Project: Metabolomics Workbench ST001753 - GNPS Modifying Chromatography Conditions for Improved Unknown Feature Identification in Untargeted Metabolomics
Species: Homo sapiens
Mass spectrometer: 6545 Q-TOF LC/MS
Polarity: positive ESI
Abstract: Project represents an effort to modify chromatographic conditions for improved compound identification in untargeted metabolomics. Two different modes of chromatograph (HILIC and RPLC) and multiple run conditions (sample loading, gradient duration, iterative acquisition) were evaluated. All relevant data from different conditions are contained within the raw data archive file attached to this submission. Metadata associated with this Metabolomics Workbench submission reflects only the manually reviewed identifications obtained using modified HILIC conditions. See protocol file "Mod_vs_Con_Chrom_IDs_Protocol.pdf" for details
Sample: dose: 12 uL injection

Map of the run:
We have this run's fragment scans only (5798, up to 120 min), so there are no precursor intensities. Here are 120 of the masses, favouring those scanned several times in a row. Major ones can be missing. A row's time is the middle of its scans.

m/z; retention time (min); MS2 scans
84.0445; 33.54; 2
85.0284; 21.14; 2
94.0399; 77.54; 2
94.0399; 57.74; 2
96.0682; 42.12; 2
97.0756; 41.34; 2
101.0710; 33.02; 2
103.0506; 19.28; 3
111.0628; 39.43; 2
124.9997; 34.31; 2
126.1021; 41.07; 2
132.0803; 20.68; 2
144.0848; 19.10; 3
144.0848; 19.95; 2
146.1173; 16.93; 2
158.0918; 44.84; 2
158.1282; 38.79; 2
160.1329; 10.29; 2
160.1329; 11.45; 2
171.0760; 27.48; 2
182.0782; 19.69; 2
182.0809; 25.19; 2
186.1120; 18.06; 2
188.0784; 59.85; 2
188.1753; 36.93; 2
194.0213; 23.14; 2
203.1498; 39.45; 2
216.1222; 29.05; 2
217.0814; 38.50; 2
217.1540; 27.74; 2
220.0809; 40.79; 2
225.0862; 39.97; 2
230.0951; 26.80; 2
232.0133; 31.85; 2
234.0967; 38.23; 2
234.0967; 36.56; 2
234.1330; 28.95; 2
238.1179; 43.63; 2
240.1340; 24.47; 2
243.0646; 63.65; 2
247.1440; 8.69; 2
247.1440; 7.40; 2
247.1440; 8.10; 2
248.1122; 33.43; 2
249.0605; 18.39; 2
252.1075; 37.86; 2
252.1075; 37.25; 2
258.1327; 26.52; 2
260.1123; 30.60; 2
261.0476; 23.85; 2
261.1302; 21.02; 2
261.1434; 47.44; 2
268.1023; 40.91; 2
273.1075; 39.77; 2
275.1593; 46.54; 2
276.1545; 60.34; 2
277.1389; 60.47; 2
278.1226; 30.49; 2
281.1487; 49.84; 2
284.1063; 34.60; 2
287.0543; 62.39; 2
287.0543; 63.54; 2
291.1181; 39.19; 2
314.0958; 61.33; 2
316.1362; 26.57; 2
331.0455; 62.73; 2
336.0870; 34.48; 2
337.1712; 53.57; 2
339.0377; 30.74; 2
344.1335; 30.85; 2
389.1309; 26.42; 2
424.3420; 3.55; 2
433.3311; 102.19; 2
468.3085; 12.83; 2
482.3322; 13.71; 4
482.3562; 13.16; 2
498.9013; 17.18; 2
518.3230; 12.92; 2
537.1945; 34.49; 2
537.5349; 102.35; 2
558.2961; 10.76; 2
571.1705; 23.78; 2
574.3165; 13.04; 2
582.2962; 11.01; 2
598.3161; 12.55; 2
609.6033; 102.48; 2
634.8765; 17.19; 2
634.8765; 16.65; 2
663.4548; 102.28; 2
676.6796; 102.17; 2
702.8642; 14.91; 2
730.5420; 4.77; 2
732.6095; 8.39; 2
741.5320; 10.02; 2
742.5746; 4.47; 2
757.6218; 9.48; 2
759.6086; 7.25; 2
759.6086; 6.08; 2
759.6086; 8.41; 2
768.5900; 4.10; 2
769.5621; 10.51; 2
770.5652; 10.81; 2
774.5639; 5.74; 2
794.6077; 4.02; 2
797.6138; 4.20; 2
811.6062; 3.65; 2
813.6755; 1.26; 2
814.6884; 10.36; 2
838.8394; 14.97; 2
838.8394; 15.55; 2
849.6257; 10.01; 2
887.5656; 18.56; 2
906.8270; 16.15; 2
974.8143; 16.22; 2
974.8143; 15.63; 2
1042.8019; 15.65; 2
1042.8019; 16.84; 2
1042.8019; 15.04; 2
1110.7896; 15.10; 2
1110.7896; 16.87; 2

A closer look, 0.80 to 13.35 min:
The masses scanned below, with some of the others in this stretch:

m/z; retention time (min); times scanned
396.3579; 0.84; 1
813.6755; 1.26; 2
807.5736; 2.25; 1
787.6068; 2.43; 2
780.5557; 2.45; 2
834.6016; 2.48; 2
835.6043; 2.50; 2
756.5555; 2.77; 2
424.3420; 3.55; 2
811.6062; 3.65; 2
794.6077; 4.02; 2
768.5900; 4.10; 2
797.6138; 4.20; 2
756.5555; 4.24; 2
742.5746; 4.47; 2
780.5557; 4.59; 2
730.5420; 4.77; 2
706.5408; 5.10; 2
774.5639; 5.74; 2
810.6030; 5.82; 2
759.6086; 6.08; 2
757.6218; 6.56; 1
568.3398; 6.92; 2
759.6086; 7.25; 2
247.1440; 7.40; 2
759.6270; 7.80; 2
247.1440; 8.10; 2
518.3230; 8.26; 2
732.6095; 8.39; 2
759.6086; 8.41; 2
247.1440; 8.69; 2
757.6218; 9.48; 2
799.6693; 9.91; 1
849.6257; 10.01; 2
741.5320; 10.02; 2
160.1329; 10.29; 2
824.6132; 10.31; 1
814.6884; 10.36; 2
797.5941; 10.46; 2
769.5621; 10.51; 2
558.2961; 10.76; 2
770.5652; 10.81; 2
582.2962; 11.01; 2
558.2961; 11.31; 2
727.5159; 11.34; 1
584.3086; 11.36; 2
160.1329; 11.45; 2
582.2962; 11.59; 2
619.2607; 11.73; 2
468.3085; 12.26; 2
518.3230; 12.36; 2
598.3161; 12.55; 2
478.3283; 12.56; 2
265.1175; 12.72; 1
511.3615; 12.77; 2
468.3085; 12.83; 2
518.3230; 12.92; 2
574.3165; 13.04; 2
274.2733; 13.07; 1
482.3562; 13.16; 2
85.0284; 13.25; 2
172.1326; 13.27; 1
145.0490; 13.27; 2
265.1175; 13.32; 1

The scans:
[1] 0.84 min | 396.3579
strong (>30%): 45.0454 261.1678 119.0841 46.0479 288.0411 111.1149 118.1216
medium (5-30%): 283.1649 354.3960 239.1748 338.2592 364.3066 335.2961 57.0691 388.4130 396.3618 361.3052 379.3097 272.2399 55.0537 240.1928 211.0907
Fragments with one fitting formula: 118.1216 C6H16NO+, 57.0691 C4H9+, 55.0537 C4H7+.

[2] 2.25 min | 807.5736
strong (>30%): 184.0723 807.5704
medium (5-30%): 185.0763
Likely the lipid PC 38:6 (C46H80NO8P, [M+H]+). The selected precursor is its M+1 isotope peak.

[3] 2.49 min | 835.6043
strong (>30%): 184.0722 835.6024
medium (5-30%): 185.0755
Likely the lipid PC 40:6 (C48H84NO8P, [M+H]+). The selected precursor is its M+1 isotope peak.

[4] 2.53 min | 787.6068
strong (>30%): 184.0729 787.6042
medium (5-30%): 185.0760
Composition C44H85NO8P+; not identified further. The selected precursor is its M+1 isotope peak.

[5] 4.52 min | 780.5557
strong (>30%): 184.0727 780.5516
Likely formula C44H78NO8P ([M+H]+, ion C44H79NO8P+).
Assigned peaks:
  184.0727 = C5H15NO4P+
  780.5516 = precursor

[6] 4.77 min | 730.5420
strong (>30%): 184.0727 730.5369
Composition C40H77NO8P+; not identified further.
Assigned peaks:
  184.0727 = C5H15NO4P+
  730.5369 = precursor

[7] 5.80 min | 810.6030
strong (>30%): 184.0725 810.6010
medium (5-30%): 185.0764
Likely formula C46H84NO8P ([M+H]+, ion C46H85NO8P+).
Assigned peaks:
  184.0725 = C5H15NO4P+
  810.6010 = precursor

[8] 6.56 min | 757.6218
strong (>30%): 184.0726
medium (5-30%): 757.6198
Lipid SM 38:2;O2 (C43H85N2O6P, [M+H]+); chains and positions are not fixed.
Assigned peaks:
  184.0726 = C5H15NO4P+
  757.6198 = precursor

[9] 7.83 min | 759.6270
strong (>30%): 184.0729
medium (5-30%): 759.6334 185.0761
A weak lead: SM 38:2;O2, C43H85N2O6P, [M+H]+. The selected precursor is its M+2 isotope peak.

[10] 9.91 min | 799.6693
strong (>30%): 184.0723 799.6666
Likely formula C46H91N2O6P ([M+H]+, ion C46H92N2O6P+).
Assigned peaks:
  184.0723 = C5H15NO4P+
  799.6666 = precursor

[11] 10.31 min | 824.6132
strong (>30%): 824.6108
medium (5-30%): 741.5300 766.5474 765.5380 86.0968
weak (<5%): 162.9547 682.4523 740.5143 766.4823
Likely formula C45H88NO8P ([M+Na]+, ion C45H88NNaO8P+).
Assigned peaks:
  86.0968 = C5H12N+
  765.5380 = C42H79NaO8P+ loss of C3H9N
  824.6108 = precursor

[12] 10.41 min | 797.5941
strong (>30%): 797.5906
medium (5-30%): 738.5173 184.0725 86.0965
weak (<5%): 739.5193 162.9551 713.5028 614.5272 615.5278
Losses from the precursor: C3H9N to 738.5173. Fragments with one fitting formula: 86.0965 C5H12N+.

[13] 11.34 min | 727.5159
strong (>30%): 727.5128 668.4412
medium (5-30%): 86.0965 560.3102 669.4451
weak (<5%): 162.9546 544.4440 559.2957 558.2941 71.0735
Losses from the precursor: C3H9N to 668.4412. Fragments with one fitting formula: 86.0965 C5H12N+.

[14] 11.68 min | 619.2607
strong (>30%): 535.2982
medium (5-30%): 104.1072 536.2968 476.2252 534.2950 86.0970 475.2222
Fragments with one fitting formula: 104.1072 C5H14NO+, 86.0970 C5H12N+.

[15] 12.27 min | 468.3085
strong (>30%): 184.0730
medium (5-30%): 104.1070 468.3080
LPC 14:0, C22H46NO7P, [M+H]+; lysophosphatidylcholine by its class-specific fragments. The spectrum gives chain length, not branching or attachment site.
Assigned peaks:
  104.1070 = C5H14NO+
  184.0730 = C5H15NO4P+
  468.3080 = precursor

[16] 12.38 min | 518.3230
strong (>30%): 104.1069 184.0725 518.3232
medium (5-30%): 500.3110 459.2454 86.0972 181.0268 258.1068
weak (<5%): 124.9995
Lipid: LPC 18:3 (C26H48NO7P, [M+H]+).
Assigned peaks:
  86.0972 = C5H12N+
  104.1069 = C5H14NO+
  124.9995 = C2H6O4P+
  181.0268 = C5H10O5P+
  184.0725 = C5H15NO4P+
  500.3110 = C26H47NO6P+ loss of H2O
  518.3232 = precursor

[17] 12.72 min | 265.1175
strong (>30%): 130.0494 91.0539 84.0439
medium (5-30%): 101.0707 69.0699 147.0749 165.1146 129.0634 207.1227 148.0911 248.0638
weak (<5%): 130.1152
Putatively Phenylacetylglutamine (C13H16N2O4, [M+H]+): NC(=O)CCC(NC(=O)Cc1ccccc1)C(=O)O.
Assigned peaks:
  84.0439 = C4H6NO+
  91.0539 = C7H7+ benzyl/tropylium
  101.0707 = C4H9N2O+
  130.0494 = C5H8NO3+

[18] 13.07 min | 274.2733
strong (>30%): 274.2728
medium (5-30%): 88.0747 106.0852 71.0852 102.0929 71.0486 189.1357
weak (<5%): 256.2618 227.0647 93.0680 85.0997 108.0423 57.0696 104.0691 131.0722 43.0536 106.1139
Composition C16H36NO2+; not identified further. Likely class: Fatty Acyls.
Assigned peaks:
  43.0536 = C3H7+
  57.0696 = C4H9+
  71.0486 = C4H7O+
  71.0852 = C5H11+
  256.2618 = C16H34NO+ loss of H2O
  274.2728 = precursor

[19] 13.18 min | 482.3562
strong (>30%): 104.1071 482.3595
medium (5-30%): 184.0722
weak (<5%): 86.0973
C24H52NO6P, seen as [M+H]+: LPC O-16:0. Branching and the place of the chain on the backbone are not determined.
Assigned peaks:
  86.0973 = C5H12N+
  104.1071 = C5H14NO+
  184.0722 = C5H15NO4P+
  482.3595 = precursor

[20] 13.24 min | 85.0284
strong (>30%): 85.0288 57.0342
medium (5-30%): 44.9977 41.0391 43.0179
Best ion formula, uncertain: C4H5O2+. May be an in-source fragment.
Assigned peaks:
  41.0391 = C3H5+ loss of CO2
  43.0179 = C2H3O+ loss of C2H2O
  44.9977 = CHO2+ loss of C3H4
  57.0342 = C3H5O+ loss of CO
  85.0288 = precursor

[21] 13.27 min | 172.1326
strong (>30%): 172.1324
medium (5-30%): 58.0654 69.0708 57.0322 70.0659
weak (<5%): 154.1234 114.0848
Likely formula C9H17NO2 ([M+H]+, ion C9H18NO2+).
Assigned peaks:
  58.0654 = C3H8N+
  69.0708 = C5H9+
  70.0659 = C4H8N+
  154.1234 = C9H16NO+ loss of H2O
  172.1324 = precursor

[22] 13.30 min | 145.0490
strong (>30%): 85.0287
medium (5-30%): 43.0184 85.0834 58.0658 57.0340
Composition C6H9O4+; not identified further.
Assigned peaks:
  43.0184 = C2H3O+
  57.0340 = C3H5O+ loss of C3H4O3
  85.0287 = C4H5O2+ loss of C2H4O2

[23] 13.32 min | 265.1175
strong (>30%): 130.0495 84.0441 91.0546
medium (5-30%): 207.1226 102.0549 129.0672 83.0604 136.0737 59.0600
[M+H]+, C13H16N2O4, NC(=O)CCC(NC(=O)Cc1ccccc1)C(=O)O, Phenylacetylglutamine [level 2] Isomers are not excluded.
Assigned peaks:
  83.0604 = C4H7N2+
  84.0441 = C4H6NO+
  91.0546 = C7H7+ benzyl/tropylium
  130.0495 = C5H8NO3+

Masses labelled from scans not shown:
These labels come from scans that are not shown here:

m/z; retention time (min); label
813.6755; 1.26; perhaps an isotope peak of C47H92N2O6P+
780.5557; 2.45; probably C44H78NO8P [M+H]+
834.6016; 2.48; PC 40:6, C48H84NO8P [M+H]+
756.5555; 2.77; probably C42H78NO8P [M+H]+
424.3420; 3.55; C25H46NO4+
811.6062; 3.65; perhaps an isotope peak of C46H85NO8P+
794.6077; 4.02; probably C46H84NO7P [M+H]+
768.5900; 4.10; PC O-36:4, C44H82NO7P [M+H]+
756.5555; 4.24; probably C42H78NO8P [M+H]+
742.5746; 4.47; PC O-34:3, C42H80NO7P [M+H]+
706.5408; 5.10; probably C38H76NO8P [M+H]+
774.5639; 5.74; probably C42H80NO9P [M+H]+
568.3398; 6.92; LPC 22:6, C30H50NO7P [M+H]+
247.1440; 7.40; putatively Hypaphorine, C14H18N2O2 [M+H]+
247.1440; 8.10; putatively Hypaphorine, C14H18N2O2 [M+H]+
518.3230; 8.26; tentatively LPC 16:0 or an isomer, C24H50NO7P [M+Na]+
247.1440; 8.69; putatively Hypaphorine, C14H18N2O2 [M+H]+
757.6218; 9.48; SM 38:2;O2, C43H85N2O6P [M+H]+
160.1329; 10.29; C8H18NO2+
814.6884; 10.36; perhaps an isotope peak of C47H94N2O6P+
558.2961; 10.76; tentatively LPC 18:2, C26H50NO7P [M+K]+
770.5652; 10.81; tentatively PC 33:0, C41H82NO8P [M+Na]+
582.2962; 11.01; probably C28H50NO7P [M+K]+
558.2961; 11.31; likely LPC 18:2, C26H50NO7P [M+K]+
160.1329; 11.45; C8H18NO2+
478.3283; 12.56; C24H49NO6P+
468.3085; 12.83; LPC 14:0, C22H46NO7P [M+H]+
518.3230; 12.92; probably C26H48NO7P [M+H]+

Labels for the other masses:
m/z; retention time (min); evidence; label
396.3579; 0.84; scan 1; unknown
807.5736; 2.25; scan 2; perhaps an isotope peak of C46H81NO8P+
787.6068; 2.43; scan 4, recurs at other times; perhaps an isotope peak of C44H85NO8P+ (perhaps background, or a peak's tail)
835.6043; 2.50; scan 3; perhaps an isotope peak of C48H85NO8P+
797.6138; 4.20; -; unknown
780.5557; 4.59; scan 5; probably C44H78NO8P [M+H]+
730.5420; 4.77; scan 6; C40H77NO8P+
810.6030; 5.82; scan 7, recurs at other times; probably C46H84NO8P [M+H]+ (perhaps background, or a peak's tail)
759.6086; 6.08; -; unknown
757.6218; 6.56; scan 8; SM 38:2;O2, C43H85N2O6P [M+H]+
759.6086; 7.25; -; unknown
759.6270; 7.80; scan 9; perhaps an isotope peak of C43H86N2O6P+
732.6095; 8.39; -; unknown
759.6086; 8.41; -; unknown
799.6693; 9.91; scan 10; probably C46H91N2O6P [M+H]+
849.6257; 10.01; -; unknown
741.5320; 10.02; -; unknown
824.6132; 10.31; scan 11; probably C45H88NO8P [M+Na]+
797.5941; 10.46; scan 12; unknown
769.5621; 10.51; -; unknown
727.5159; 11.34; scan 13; unknown
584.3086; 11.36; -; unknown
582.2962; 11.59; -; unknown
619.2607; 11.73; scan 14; unknown
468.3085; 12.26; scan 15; LPC 14:0, C22H46NO7P [M+H]+
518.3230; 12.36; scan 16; LPC 18:3, C26H48NO7P [M+H]+
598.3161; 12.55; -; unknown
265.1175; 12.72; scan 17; putatively Phenylacetylglutamine, C13H16N2O4 [M+H]+
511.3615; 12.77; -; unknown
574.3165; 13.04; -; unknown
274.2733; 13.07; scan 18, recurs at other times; C16H36NO2+ (perhaps background, or a peak's tail)
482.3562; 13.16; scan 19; putatively LPC O-16:0, C24H52NO6P [M+H]+
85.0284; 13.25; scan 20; tentatively C4H5O2+
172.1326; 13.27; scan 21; probably C9H17NO2 [M+H]+
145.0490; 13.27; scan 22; C6H9O4+
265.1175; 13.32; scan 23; putatively Phenylacetylglutamine, C13H16N2O4 [M+H]+